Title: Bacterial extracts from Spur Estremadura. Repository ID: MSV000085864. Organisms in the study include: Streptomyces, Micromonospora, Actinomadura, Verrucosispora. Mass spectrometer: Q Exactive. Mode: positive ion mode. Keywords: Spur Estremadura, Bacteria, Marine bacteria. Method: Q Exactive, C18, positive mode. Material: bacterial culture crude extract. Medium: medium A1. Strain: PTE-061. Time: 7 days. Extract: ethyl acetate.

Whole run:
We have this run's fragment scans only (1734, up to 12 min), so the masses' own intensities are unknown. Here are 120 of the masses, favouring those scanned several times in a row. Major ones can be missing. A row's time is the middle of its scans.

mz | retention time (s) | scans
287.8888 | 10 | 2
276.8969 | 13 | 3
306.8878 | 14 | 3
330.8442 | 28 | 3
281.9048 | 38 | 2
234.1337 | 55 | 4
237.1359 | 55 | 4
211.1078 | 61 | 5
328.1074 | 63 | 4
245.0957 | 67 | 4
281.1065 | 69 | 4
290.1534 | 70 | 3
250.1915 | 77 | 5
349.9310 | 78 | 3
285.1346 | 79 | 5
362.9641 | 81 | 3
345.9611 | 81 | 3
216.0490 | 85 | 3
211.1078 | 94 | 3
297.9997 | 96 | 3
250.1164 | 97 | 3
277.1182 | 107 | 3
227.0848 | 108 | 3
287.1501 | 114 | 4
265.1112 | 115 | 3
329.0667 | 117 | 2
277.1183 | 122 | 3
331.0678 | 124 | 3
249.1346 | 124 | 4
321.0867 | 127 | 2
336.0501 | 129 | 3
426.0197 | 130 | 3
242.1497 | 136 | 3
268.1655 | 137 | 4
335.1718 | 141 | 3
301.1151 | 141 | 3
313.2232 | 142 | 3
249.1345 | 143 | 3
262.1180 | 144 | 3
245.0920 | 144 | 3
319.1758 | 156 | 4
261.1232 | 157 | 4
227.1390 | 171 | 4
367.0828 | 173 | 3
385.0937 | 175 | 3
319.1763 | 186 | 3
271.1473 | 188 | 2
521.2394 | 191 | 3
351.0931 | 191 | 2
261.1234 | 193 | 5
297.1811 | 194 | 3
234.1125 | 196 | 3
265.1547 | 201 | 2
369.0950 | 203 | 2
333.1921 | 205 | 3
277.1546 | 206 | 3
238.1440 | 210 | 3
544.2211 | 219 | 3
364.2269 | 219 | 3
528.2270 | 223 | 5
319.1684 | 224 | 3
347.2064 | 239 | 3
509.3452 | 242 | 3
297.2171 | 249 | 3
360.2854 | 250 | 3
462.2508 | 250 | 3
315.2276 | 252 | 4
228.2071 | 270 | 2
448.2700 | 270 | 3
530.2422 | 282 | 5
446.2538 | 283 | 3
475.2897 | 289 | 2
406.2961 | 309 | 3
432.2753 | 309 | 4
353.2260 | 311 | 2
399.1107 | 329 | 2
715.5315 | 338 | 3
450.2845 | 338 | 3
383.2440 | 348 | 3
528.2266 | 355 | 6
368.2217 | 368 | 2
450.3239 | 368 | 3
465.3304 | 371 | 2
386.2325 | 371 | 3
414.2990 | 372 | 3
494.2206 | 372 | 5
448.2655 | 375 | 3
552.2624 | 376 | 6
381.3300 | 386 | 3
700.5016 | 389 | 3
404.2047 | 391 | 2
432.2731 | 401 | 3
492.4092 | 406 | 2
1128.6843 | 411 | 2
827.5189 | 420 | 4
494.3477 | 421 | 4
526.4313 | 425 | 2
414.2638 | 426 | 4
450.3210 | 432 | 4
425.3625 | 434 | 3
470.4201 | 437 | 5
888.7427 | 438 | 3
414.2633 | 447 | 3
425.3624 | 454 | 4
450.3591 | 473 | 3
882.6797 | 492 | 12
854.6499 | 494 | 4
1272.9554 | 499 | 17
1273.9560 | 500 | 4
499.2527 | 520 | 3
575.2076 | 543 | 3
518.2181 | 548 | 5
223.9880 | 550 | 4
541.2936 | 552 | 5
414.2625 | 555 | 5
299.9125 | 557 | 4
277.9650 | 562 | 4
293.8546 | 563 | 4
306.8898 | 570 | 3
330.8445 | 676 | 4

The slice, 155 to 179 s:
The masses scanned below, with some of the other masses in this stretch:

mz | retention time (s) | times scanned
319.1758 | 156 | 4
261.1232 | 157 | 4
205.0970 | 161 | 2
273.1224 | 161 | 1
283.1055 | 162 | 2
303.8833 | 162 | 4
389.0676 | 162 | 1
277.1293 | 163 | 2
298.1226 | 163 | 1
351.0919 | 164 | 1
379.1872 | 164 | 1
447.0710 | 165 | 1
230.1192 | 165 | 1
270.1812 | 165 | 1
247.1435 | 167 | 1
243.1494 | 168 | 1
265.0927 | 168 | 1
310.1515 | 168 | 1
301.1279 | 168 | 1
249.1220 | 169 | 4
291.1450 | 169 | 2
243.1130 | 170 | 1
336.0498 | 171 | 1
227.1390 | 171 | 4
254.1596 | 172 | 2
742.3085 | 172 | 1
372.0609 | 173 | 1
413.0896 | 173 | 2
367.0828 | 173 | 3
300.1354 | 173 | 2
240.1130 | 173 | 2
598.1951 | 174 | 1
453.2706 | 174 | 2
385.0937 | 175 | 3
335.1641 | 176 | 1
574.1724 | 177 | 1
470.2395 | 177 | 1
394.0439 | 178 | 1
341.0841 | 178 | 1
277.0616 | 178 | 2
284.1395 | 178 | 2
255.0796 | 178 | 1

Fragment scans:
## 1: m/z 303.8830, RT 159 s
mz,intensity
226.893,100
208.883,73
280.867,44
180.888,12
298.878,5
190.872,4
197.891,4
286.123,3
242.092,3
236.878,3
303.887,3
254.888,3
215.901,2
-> Likely inorganic or metal-containing ion. (p = 0.80)

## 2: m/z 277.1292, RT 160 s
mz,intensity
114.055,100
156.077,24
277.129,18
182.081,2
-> Tentative formulas, best first: C13H17N4O3+, score 0.88. If right, neutral C13H16N4O3, [M+H]+. If C13H17N4O3+: assigned ions: 156.077 C6H10N3O2+, 114.055 C5H8NO2+. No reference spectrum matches.

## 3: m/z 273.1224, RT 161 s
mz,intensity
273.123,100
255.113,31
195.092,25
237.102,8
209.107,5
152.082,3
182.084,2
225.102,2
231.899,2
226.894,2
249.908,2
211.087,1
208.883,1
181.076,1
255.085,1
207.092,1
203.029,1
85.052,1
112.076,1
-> Likely formula C15H16N2O3 ([M+H]+, ion C15H17N2O3+). (p = 0.97).
Assigned peaks:
195.092 C13H11N2+
209.107 C14H13N2+
211.087 C13H11N2O+
225.102 C14H13N2O+
237.102 C15H13N2O+
255.113 C15H15N2O2+
273.123 C15H17N2O3+ precursor
Chance of each structure for C15H16N2O3 [M+H]+:
OCC(O)C(O)Cc1nccc2c1[nH]c1ccccc12 (in silico), p=19%
4-(9H-Pyrido[3,4-b]indol-1-yl)-1,2,4-butanetriol, OCC(O)CC(O)c1nccc2c1[nH]c1ccccc12, p=4%
not listed, p=77%

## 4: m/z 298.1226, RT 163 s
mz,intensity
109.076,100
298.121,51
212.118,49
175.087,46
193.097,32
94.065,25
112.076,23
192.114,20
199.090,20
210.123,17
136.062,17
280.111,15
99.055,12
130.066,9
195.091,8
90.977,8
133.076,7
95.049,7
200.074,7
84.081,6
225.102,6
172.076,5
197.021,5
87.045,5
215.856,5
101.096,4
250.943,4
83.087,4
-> Tentative formulas, best first: C13H20N3O3S+, score 0.71. If right, neutral C13H19N3O3S, [M+H]+. If C13H20N3O3S+: fragments: 280.111 C13H18N3O2S+, 212.118 C13H14N3+, 210.123 C10H16N3O2+, 200.074 C9H14NO2S+, 199.090 C9H15N2OS+, 193.097 C10H13N2O2+, 192.114 C10H14N3O+, 175.087 C10H11N2O+, 172.076 C11H10NO+, 133.076 C8H9N2+, 130.066 C9H8N+, 112.076 C6H10NO+, 109.076 C6H9N2+, 101.096 C6H13O+, 99.055 C4H7N2O+, 95.049 C6H7O+, 94.065 C6H8N+, 87.045 C4H7O2+, 84.081 C5H10N+. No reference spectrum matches.

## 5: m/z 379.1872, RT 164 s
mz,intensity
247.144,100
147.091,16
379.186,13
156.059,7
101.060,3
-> Mass differences fit C5H8O4 to 247.144. By mass alone: 147.091 C9H11N2+. Tentative formulas, best first: C19H27N2O6+, score 0.15. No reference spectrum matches.

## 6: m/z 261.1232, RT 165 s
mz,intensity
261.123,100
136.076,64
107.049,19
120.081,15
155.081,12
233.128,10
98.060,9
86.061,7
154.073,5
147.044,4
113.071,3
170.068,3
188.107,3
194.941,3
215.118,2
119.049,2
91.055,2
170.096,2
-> C14H16N2O3, [M+H]+: cyclo(tyrosyl-prolyl) or an isomer (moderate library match). C1(O)=NC(Cc2ccc(O)cc2)C(=O)N2CCCC12.
Assigned peaks:
98.060 C5H8NO+
107.049 C7H7O+
113.071 C5H9N2O+
119.049 C8H7O+
136.076 C8H10NO+
147.044 C9H7O2+
155.081 C7H11N2O2+
188.107 C12H14NO+
233.128 C13H17N2O2+
261.123 C14H17N2O3+ precursor

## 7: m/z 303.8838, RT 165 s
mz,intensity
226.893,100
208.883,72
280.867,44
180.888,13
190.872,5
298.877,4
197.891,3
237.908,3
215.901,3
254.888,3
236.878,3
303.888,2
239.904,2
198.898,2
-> Likely inorganic or metal-containing ion. (p = 0.80)

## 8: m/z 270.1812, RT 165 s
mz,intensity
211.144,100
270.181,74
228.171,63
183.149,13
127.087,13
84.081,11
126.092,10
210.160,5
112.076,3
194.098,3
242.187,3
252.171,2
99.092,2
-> Likely formula C13H23N3O3 ([M+H]+, ion C13H24N3O3+). (p = 0.86).
Assigned peaks:
84.081 C5H10N+
126.092 C7H12NO+
127.087 C6H11N2O+
183.149 C10H19N2O+
210.160 C11H20N3O+
211.144 C11H19N2O2+
228.171 C11H22N3O2+
270.181 C13H24N3O3+ precursor
Chance of each structure for C13H23N3O3 [M+H]+:
CC(=O)NCCCCC1NC(=O)C(C(C)C)NC1=O (in silico), p=16%
not listed, p=84%

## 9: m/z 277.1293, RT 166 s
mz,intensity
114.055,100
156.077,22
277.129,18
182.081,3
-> Tentative formulas, best first: C13H17N4O3+, score 0.84. If right, neutral C13H16N4O3, [M+H]+. If C13H17N4O3+: assigned ions: 156.077 C6H10N3O2+, 114.055 C5H8NO2+. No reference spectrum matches.

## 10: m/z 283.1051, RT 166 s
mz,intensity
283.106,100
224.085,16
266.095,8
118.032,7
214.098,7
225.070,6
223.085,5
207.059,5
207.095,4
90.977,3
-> Comes out with scan 6, and the two masses fit one molecule, C14H16N2O3, as [M+H]+ there and [M+Na]+ here. So this ion is probably C14H16N2NaO3+.

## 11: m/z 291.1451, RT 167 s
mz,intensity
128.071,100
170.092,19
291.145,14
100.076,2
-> Ion formula probably C14H19N4O3+. (p = 0.68).
Assigned peaks:
128.071 C6H10NO2+
170.092 C7H12N3O2+
291.145 C14H19N4O3+ precursor

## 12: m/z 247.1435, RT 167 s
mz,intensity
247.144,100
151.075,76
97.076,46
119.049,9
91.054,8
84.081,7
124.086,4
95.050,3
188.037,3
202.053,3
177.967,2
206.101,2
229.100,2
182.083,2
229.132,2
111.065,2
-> Composition C14H19N2O2+; not identified further. (p = 0.98).
Assigned peaks:
84.081 C5H10N+
91.054 C7H7+
95.050 C6H7O+
97.076 C5H9N2+
119.049 C8H7O+
151.075 C9H11O2+
247.144 C14H19N2O2+ precursor

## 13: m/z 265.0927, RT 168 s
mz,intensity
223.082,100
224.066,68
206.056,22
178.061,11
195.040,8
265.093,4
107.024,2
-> Level 4: C11H13N4O4+.
Assigned peaks:
178.061 C8H8N3O2+
195.040 C8H7N2O4+
206.056 C9H8N3O3+
223.082 C9H11N4O3+
224.066 C9H10N3O4+
265.093 C11H13N4O4+ precursor

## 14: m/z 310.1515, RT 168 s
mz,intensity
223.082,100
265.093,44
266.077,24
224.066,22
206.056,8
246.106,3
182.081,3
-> Mass differences fit C2H7N to 265.093. Formula: undetermined. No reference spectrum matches.

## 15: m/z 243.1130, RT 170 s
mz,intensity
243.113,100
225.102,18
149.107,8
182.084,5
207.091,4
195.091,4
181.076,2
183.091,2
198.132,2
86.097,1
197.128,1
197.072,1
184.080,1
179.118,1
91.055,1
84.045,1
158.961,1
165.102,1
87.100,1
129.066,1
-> Likely formula C14H14N2O2 ([M+H]+, ion C14H15N2O2+). (p = 0.97).
Assigned peaks:
84.045 C4H6NO+
91.055 C7H7+
181.076 C12H9N2+
182.084 C12H10N2+•
183.091 C12H11N2+
195.091 C13H11N2+
197.072 C12H9N2O+
207.091 C14H11N2+
225.102 C14H13N2O+
243.113 C14H15N2O2+ precursor
Chance of each structure for C14H14N2O2 [M+H]+:
Cordysinin E, OCC(O)Cc1nccc2c1[nH]c1ccccc12, p=41%
Fusarindole C, OCCC(O)c1nccc2c1[nH]c1ccccc12, p=19%
3-(5H-pyrido[4,3-b]indol-7-yl)propane-1,1-diol, OC(O)CCc1ccc2c(c1)[nH]c1ccncc12, p=4%
not listed, p=36%

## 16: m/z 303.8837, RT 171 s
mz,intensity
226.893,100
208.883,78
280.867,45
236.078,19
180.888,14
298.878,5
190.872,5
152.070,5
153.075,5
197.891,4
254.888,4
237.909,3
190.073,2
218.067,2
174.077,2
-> Likely inorganic or metal-containing ion. (p = 0.80)

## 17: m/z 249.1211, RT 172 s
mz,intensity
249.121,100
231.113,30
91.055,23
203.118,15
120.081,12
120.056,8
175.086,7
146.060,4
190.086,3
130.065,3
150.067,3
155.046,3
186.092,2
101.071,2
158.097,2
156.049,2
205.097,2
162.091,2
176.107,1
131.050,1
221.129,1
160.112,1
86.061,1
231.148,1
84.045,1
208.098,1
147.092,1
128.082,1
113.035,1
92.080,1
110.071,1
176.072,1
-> Likely formula C11H18N2O3 ([M+Na]+, ion C11H18N2NaO3+). Another ion of the same compound would help confirm this. (p = 0.90).
Assigned peaks:
84.045 C4H6NO+
86.061 C4H8NO+
91.055 C7H7+
101.071 C4H9N2O+
120.081 C8H10N+
130.065 C9H8N+
131.050 C9H7O+
146.060 C9H8NO+
155.046 C6H7N2O3+
158.097 C11H12N+
160.112 C11H14N+
162.091 C10H12NO+
175.086 C10H11N2O+
176.107 C11H14NO+
190.086 C11H12NO2+
249.121 C11H18N2NaO3+ precursor

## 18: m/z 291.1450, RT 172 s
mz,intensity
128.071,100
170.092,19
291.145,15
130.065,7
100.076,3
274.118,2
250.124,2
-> Ion formula probably C14H19N4O3+. (p = 0.68).
Assigned peaks:
128.071 C6H10NO2+
130.065 C9H8N+
170.092 C7H12N3O2+
291.145 C14H19N4O3+ precursor

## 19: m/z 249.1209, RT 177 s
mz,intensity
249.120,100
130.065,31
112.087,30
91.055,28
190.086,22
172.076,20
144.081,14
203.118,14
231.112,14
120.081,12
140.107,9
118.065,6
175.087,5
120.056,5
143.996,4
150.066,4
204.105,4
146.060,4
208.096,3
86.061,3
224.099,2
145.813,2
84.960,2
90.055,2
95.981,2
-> Composition C11H18N2NaO3+; not identified further. Another ion of the same compound would help confirm this. (p = 0.94).
Assigned peaks:
86.061 C4H8NO+
90.055 C3H8NO2+
91.055 C7H7+
118.065 C8H8N+
120.081 C8H10N+
130.065 C9H8N+
140.107 C8H14NO+
144.081 C10H10N+
146.060 C9H8NO+
172.076 C11H10NO+
175.087 C10H11N2O+
190.086 C11H12NO2+
208.096 C11H14NO3+
249.120 C11H18N2NaO3+ precursor

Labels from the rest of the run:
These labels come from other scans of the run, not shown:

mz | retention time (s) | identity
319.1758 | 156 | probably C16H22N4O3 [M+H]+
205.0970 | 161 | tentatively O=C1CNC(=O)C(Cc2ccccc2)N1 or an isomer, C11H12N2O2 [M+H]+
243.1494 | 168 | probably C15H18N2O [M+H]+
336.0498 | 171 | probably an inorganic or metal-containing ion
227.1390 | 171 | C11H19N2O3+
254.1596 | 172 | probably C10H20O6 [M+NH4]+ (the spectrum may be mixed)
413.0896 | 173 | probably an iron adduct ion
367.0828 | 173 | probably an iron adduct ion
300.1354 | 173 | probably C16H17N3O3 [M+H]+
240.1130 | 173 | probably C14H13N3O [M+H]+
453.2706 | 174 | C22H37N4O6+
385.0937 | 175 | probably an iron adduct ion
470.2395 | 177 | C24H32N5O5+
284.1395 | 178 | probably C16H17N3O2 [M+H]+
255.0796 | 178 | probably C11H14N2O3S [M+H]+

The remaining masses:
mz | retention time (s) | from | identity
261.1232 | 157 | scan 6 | tentatively cyclo(tyrosyl-prolyl) or an isomer, C14H16N2O3 [M+H]+
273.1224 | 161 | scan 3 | probably C15H16N2O3 [M+H]+
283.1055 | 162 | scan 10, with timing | probably [M+Na]+ of the molecule that gives 261.1232 (tentatively cyclo(tyrosyl-prolyl) or an isomer)
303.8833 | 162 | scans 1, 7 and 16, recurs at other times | probably an inorganic or metal-containing ion (perhaps background, or a peak's tail)
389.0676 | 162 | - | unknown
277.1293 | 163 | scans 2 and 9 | unknown
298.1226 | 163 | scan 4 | unknown
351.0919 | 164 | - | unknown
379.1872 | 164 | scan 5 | unknown
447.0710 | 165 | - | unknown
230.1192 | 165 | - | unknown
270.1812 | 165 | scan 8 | probably C13H23N3O3 [M+H]+
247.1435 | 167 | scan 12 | C14H19N2O2+
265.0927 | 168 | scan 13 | C11H13N4O4+
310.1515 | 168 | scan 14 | unknown
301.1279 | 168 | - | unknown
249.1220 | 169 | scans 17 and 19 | probably C11H18N2O3 [M+Na]+
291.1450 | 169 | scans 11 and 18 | tentatively C14H19N4O3+
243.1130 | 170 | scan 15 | probably C14H14N2O2 [M+H]+
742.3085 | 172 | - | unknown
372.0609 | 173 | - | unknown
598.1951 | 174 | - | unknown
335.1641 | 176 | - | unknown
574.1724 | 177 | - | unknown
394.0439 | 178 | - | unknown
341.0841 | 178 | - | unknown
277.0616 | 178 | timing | probably [M+Na]+ of the molecule that gives 255.0796 (C11H14N2O3S)

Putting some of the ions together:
- At 157 s, 2 masses probably come from one molecule, tentatively cyclo(tyrosyl-prolyl) or an isomer (C14H16N2O3): 261.1232 [M+H]+ and 283.1055 [M+Na]+.
- At 178 s, 2 masses probably come from one molecule, C11H14N2O3S: 255.0796 [M+H]+ and 277.0616 [M+Na]+.